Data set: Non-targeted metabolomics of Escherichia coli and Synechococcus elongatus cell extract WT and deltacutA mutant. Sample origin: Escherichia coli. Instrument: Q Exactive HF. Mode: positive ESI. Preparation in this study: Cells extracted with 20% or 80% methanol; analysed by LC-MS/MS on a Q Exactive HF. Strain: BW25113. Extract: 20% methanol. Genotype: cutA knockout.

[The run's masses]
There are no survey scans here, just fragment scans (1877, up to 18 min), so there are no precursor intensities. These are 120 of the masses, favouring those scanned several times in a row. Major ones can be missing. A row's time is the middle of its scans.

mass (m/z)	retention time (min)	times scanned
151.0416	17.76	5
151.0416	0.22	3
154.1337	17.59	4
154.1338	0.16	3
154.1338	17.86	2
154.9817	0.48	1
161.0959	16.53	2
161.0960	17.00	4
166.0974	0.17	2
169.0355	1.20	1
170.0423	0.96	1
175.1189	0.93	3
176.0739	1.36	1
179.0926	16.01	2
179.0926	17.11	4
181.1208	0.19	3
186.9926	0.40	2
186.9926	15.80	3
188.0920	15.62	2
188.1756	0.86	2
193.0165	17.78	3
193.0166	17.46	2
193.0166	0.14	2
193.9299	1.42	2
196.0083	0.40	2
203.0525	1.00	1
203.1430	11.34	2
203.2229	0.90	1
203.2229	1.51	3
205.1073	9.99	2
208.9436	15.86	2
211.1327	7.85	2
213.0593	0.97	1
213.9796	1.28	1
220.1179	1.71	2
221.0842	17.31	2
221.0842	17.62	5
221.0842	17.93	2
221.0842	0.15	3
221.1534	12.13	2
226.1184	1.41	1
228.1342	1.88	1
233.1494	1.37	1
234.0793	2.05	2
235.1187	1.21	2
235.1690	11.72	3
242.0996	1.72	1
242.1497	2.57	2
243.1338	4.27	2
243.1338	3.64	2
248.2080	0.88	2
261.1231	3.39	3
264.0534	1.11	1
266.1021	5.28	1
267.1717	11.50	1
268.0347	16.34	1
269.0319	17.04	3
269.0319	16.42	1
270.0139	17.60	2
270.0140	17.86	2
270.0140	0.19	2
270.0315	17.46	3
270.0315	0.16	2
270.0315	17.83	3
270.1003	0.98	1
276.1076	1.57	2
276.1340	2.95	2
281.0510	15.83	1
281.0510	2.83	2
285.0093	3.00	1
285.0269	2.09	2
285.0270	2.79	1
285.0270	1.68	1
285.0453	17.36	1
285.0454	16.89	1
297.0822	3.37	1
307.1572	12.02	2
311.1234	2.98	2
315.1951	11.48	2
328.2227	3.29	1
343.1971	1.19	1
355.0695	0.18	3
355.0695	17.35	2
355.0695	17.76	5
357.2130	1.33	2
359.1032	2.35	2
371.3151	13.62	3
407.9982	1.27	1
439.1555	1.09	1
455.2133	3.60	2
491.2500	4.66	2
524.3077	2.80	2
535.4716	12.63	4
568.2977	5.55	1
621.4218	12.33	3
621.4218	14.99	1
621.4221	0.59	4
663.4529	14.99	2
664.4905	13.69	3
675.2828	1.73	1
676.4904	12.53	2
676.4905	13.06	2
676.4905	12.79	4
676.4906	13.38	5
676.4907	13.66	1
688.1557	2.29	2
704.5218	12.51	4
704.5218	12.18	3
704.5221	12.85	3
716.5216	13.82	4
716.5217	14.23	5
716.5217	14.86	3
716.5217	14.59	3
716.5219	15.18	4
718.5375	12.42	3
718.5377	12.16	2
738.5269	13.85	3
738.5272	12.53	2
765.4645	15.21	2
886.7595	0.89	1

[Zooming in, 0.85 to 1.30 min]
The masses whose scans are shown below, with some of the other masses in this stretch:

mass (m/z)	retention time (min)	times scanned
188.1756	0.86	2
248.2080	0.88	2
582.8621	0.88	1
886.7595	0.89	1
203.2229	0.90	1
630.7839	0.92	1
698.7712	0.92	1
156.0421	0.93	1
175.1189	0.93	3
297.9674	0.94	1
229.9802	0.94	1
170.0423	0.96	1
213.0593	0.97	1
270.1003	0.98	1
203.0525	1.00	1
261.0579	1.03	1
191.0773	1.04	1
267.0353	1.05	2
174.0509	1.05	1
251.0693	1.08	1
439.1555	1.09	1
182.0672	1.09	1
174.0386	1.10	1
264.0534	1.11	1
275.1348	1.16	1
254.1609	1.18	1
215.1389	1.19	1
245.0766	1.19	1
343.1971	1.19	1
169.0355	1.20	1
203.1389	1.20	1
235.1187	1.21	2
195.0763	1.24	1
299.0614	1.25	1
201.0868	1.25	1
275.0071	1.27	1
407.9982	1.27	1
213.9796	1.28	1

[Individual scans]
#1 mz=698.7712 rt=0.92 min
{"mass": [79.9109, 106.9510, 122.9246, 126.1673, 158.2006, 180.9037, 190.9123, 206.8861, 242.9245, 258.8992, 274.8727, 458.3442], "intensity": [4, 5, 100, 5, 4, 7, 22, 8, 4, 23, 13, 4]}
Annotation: Reads as inorganic or metal-containing ion.

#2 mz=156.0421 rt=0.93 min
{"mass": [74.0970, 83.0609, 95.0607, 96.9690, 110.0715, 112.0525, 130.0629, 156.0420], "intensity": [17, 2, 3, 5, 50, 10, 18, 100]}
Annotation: Mass differences fit CO2 to 112.0525.

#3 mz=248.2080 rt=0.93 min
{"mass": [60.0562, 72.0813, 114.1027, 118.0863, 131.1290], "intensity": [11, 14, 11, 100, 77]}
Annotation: Formula candidates: C10H26N5O2+ 0.67. If right, neutral C10H25N5O2, [M+H]+. Under C10H26N5O2+: fragments: 131.1290 C5H15N4+, 118.0863 C5H12NO2+, 114.1027 C5H12N3+, 72.0813 C4H10N+.

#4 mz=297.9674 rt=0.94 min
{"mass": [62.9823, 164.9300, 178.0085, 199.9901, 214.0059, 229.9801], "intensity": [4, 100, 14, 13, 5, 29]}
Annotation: Reads as salt cluster ion (C6H8NO6Na3K+).

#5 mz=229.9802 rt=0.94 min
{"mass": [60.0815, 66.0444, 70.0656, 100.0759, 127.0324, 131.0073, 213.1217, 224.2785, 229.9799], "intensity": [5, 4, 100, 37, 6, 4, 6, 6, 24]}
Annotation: Unassigned.

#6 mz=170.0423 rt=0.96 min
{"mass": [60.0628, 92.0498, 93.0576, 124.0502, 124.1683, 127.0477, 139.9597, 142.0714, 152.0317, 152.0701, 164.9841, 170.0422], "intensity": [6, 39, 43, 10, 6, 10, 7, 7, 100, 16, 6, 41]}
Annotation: Likely glutamic acid, NC(CCC(=O)O)C(=O)O (C5H9NO4, [M+Na]+).

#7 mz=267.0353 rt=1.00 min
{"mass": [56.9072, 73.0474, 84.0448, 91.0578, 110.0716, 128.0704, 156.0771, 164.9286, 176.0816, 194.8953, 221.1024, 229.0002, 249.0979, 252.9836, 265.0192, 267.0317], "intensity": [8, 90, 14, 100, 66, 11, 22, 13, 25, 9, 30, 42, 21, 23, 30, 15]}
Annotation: Unassigned.

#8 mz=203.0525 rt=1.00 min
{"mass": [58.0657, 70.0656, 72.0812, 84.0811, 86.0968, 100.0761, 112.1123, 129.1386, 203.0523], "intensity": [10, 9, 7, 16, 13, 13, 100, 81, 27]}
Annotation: Unknown.

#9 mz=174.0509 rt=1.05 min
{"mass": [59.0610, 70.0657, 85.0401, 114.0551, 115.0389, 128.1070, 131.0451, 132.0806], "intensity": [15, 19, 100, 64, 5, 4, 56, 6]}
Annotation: Ion C5H8N3O4+, likely [M+H]+ of C5H7N3O4; structure open.
Annotated peaks:
59.0610 C2H7N2+
70.0657 C4H8N+
85.0401 C3H5N2O+
131.0451 C4H7N2O3+
Structure candidates for C5H7N3O4 [M+H]+, most likely first:
NC(=O)N1C(=O)NCC1C(=O)O (in silico): 0.20
none of these: 0.80

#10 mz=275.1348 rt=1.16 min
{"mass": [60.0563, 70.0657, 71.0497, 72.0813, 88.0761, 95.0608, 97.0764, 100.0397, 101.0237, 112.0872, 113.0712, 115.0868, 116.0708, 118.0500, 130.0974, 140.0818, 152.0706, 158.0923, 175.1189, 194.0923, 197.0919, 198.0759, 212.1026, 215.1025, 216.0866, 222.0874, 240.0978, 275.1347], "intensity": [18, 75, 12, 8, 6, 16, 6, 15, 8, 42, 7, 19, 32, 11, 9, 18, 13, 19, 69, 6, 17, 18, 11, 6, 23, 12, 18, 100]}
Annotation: [M+H]+ of C10H18N4O5; a weak lead is 5-carbamimidamido-2-(3-carboxypropanoylamino)pentanoic acid, NC(N)=NCCCC(NC(=O)CCC(=O)O)C(=O)O or something close to it. Class: Carboxylic acids and derivatives.
Annotated peaks:
70.0657 C4H8N+
71.0497 C4H7O+
72.0813 C4H10N+
88.0761 C4H10NO+
95.0608 C5H7N2+
97.0764 C5H9N2+
100.0397 C4H6NO2+
101.0237 C4H5O3+
112.0872 C5H10N3+
113.0712 C5H9N2O+
115.0868 C5H11N2O+
116.0708 C5H10NO2+
118.0500 C4H8NO3+
130.0974 C5H12N3O+
140.0818 C6H10N3O+
152.0706 C8H10NO2+
158.0923 C6H12N3O2+
175.1189 C6H15N4O2+
194.0923 C9H12N3O2+
197.0919 C9H13N2O3+
198.0759 C9H12NO4+
212.1026 C9H14N3O3+
215.1025 C9H15N2O4+
216.0866 C9H14NO5+
222.0874 C10H12N3O3+
240.0978 C10H14N3O4+
275.1347 precursor
Structure candidates for C10H18N4O5 [M+H]+, most likely first:
5-carbamimidamido-2-(3-carboxypropanoylamino)pentanoic acid, NC(N)=NCCCC(NC(=O)CCC(=O)O)C(=O)O: 0.12
none of these: 0.88

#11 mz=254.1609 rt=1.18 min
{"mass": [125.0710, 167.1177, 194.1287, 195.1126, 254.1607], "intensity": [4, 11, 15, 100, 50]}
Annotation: [M+H]+ of C11H19N5O2; a weak lead is Verpacamide A, NC(N)=NCCCC1NC(=O)C2CCCN2C1=O or something close to it. Class: Carboxylic acids and derivatives.
Annotated peaks:
125.0710 C6H9N2O+
167.1177 C9H15N2O+
194.1287 C10H16N3O+
195.1126 C10H15N2O2+
254.1607 precursor

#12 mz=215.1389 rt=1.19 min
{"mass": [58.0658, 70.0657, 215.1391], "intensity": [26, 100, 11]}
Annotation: Likely H-Pro-Val-OH, CC(C)C(NC(=O)C1CCCN1)C(=O)O or a close isomer (C10H18N2O3, [M+H]+). Class: Carboxylic acids and derivatives.
Annotated peaks:
58.0658 C3H8N+
70.0657 C4H8N+
215.1391 precursor

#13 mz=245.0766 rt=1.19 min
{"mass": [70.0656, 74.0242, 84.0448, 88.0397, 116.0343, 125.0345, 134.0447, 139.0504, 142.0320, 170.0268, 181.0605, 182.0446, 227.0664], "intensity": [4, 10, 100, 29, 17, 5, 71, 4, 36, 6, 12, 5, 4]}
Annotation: [M+H]+ of C9H12N2O6; a weak lead is PyroGlu-Asp, O=C(O)CC(NC(=O)C1CCC(=O)N1)C(=O)O or something close to it.
Annotated peaks:
70.0656 C4H8N+
74.0242 C2H4NO2+
84.0448 C4H6NO+
88.0397 C3H6NO2+
116.0343 C4H6NO3+
125.0345 C5H5N2O2+
134.0447 C4H8NO4+
139.0504 C6H7N2O2+
181.0605 C8H9N2O3+
182.0446 C8H8NO4+
227.0664 C9H11N2O5+

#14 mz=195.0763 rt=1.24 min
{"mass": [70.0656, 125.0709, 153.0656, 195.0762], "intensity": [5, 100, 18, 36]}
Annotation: [M+H-H2O]+ of C9H12N2O4; a weak lead is O=C(O)CC1NC(=O)C2CCCN2C1=O or something close to it.
Annotated peaks:
70.0656 C4H8N+
125.0709 C6H9N2O+
153.0656 C7H9N2O2+
195.0762 precursor

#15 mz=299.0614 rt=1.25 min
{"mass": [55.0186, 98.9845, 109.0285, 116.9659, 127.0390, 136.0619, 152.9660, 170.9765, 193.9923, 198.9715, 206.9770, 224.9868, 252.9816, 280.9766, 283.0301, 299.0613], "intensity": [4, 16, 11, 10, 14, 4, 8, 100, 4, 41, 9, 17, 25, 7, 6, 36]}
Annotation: Unknown.

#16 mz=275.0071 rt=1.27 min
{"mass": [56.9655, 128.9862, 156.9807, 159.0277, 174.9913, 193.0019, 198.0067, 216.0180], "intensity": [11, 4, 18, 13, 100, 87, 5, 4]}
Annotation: Reads as metal adduct ion. A better scan would help confirm this.

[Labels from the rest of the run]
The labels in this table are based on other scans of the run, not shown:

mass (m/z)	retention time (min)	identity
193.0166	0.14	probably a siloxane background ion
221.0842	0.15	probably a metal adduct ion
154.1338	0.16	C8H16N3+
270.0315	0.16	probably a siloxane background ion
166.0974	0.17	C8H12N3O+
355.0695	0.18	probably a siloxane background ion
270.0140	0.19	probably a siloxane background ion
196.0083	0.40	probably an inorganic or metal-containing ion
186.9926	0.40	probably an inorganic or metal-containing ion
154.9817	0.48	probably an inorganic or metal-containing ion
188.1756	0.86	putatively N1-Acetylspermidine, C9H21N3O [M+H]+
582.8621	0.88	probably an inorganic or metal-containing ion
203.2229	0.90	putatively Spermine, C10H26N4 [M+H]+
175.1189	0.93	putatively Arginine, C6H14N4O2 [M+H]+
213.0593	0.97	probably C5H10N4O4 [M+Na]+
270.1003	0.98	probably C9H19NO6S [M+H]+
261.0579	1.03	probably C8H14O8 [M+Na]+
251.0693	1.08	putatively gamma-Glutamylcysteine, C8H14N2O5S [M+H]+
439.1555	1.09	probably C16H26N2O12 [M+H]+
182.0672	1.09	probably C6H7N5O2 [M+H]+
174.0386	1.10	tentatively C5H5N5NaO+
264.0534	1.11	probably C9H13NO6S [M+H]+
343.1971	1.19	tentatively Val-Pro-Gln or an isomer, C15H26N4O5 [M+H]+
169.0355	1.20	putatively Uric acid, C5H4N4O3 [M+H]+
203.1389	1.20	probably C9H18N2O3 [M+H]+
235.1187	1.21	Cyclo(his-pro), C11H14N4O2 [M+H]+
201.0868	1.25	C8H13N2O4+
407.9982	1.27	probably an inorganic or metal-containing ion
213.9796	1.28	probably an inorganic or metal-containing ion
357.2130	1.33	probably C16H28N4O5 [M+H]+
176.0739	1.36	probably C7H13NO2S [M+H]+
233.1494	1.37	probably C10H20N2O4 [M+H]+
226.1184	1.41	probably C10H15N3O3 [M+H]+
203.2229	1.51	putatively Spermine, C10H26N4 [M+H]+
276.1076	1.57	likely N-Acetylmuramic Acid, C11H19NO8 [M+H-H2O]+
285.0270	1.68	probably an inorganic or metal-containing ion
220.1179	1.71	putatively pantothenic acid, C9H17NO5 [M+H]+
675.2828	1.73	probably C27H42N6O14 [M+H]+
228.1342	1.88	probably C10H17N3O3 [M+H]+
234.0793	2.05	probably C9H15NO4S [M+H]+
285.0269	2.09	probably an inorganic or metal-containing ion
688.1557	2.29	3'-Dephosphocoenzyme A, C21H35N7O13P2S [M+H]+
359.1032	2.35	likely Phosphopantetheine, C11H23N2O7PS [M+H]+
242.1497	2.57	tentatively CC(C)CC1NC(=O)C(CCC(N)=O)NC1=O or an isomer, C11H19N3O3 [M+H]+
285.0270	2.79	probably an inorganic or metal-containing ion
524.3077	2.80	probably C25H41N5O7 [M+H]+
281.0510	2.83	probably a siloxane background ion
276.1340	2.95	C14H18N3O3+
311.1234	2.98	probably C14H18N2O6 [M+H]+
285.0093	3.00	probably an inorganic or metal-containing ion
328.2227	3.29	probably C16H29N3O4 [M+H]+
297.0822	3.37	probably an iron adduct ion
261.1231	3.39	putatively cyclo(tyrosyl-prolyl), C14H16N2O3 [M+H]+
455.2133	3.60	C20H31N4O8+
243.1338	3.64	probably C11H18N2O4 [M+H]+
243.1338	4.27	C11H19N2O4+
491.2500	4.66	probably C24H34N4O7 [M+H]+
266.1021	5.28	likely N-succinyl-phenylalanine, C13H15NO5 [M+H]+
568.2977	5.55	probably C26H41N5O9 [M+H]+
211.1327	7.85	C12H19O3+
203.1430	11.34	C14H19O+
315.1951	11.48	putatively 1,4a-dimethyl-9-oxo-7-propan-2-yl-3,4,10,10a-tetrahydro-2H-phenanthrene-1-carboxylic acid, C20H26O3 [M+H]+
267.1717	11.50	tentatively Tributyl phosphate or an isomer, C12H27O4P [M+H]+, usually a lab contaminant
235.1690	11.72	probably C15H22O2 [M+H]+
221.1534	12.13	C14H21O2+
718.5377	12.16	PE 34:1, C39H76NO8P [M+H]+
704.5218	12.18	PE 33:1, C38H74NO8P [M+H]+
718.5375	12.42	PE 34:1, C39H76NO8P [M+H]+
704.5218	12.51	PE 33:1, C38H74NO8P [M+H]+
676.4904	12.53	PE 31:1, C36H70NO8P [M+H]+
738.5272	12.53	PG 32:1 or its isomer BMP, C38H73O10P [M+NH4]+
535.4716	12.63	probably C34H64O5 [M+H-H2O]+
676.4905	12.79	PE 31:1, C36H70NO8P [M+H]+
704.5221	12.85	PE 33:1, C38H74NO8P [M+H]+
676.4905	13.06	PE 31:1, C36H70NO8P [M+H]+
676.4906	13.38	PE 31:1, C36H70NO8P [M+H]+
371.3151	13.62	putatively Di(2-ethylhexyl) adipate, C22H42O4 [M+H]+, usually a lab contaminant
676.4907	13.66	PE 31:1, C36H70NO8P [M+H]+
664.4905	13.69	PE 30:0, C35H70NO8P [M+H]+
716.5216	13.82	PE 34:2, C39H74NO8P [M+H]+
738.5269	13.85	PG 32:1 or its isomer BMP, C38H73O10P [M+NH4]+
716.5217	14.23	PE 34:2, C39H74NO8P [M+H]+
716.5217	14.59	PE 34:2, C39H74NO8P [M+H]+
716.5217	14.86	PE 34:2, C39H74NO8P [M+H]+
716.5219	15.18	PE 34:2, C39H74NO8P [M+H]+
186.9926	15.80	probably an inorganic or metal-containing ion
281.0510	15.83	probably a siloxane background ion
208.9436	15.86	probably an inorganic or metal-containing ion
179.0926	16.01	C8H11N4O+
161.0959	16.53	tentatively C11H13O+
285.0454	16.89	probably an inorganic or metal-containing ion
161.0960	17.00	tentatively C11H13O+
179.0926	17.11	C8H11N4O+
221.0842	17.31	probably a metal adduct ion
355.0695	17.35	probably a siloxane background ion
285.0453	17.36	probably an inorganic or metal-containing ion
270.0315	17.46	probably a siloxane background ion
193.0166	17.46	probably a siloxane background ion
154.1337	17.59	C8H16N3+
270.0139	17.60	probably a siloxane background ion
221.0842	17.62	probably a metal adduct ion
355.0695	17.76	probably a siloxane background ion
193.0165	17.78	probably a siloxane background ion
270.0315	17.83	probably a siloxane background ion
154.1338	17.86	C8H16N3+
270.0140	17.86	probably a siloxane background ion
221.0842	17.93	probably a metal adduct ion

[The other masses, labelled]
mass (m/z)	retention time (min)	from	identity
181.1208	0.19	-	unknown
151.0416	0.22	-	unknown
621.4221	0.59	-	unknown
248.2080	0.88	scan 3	unknown
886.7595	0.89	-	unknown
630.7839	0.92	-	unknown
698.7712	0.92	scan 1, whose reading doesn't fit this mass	unknown
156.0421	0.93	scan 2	unknown
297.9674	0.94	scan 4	probably a salt cluster ion
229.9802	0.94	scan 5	unknown
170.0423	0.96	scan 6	likely glutamic acid, C5H9NO4 [M+Na]+
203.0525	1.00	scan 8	unknown
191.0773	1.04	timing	probably [M+NH4]+ of the molecule that gives 174.0509 (C5H7N3O4)
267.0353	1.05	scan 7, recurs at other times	unknown (perhaps background, or a peak's tail)
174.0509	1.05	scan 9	probably C5H7N3O4 [M+H]+
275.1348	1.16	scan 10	tentatively 5-carbamimidamido-2-(3-carboxypropanoylamino)pentanoic acid or an isomer, C10H18N4O5 [M+H]+
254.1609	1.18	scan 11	tentatively Verpacamide A or an isomer, C11H19N5O2 [M+H]+
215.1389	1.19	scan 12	likely H-Pro-Val-OH or an isomer, C10H18N2O3 [M+H]+
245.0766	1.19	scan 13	tentatively PyroGlu-Asp or an isomer, C9H12N2O6 [M+H]+
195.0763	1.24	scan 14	tentatively O=C(O)CC1NC(=O)C2CCCN2C1=O or an isomer, C9H12N2O4 [M+H-H2O]+
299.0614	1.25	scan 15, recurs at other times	unknown (perhaps background, or a peak's tail)
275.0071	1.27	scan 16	probably a metal adduct ion
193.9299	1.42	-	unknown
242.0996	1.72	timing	probably [M+Na]+ of the molecule that gives 220.1179 (putatively pantothenic acid)
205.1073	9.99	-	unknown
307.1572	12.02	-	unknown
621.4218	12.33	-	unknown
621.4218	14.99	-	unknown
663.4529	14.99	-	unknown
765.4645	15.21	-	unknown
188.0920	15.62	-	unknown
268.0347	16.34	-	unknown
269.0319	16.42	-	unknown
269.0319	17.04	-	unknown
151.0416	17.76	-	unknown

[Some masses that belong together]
- At 1.05 min, 2 masses probably come from one molecule, C5H7N3O4: 174.0509 [M+H]+ and 191.0773 [M+NH4]+.
- At 1.71 min, 2 masses probably come from one molecule, putatively pantothenic acid (C9H17NO5): 220.1179 [M+H]+ and 242.0996 [M+Na]+.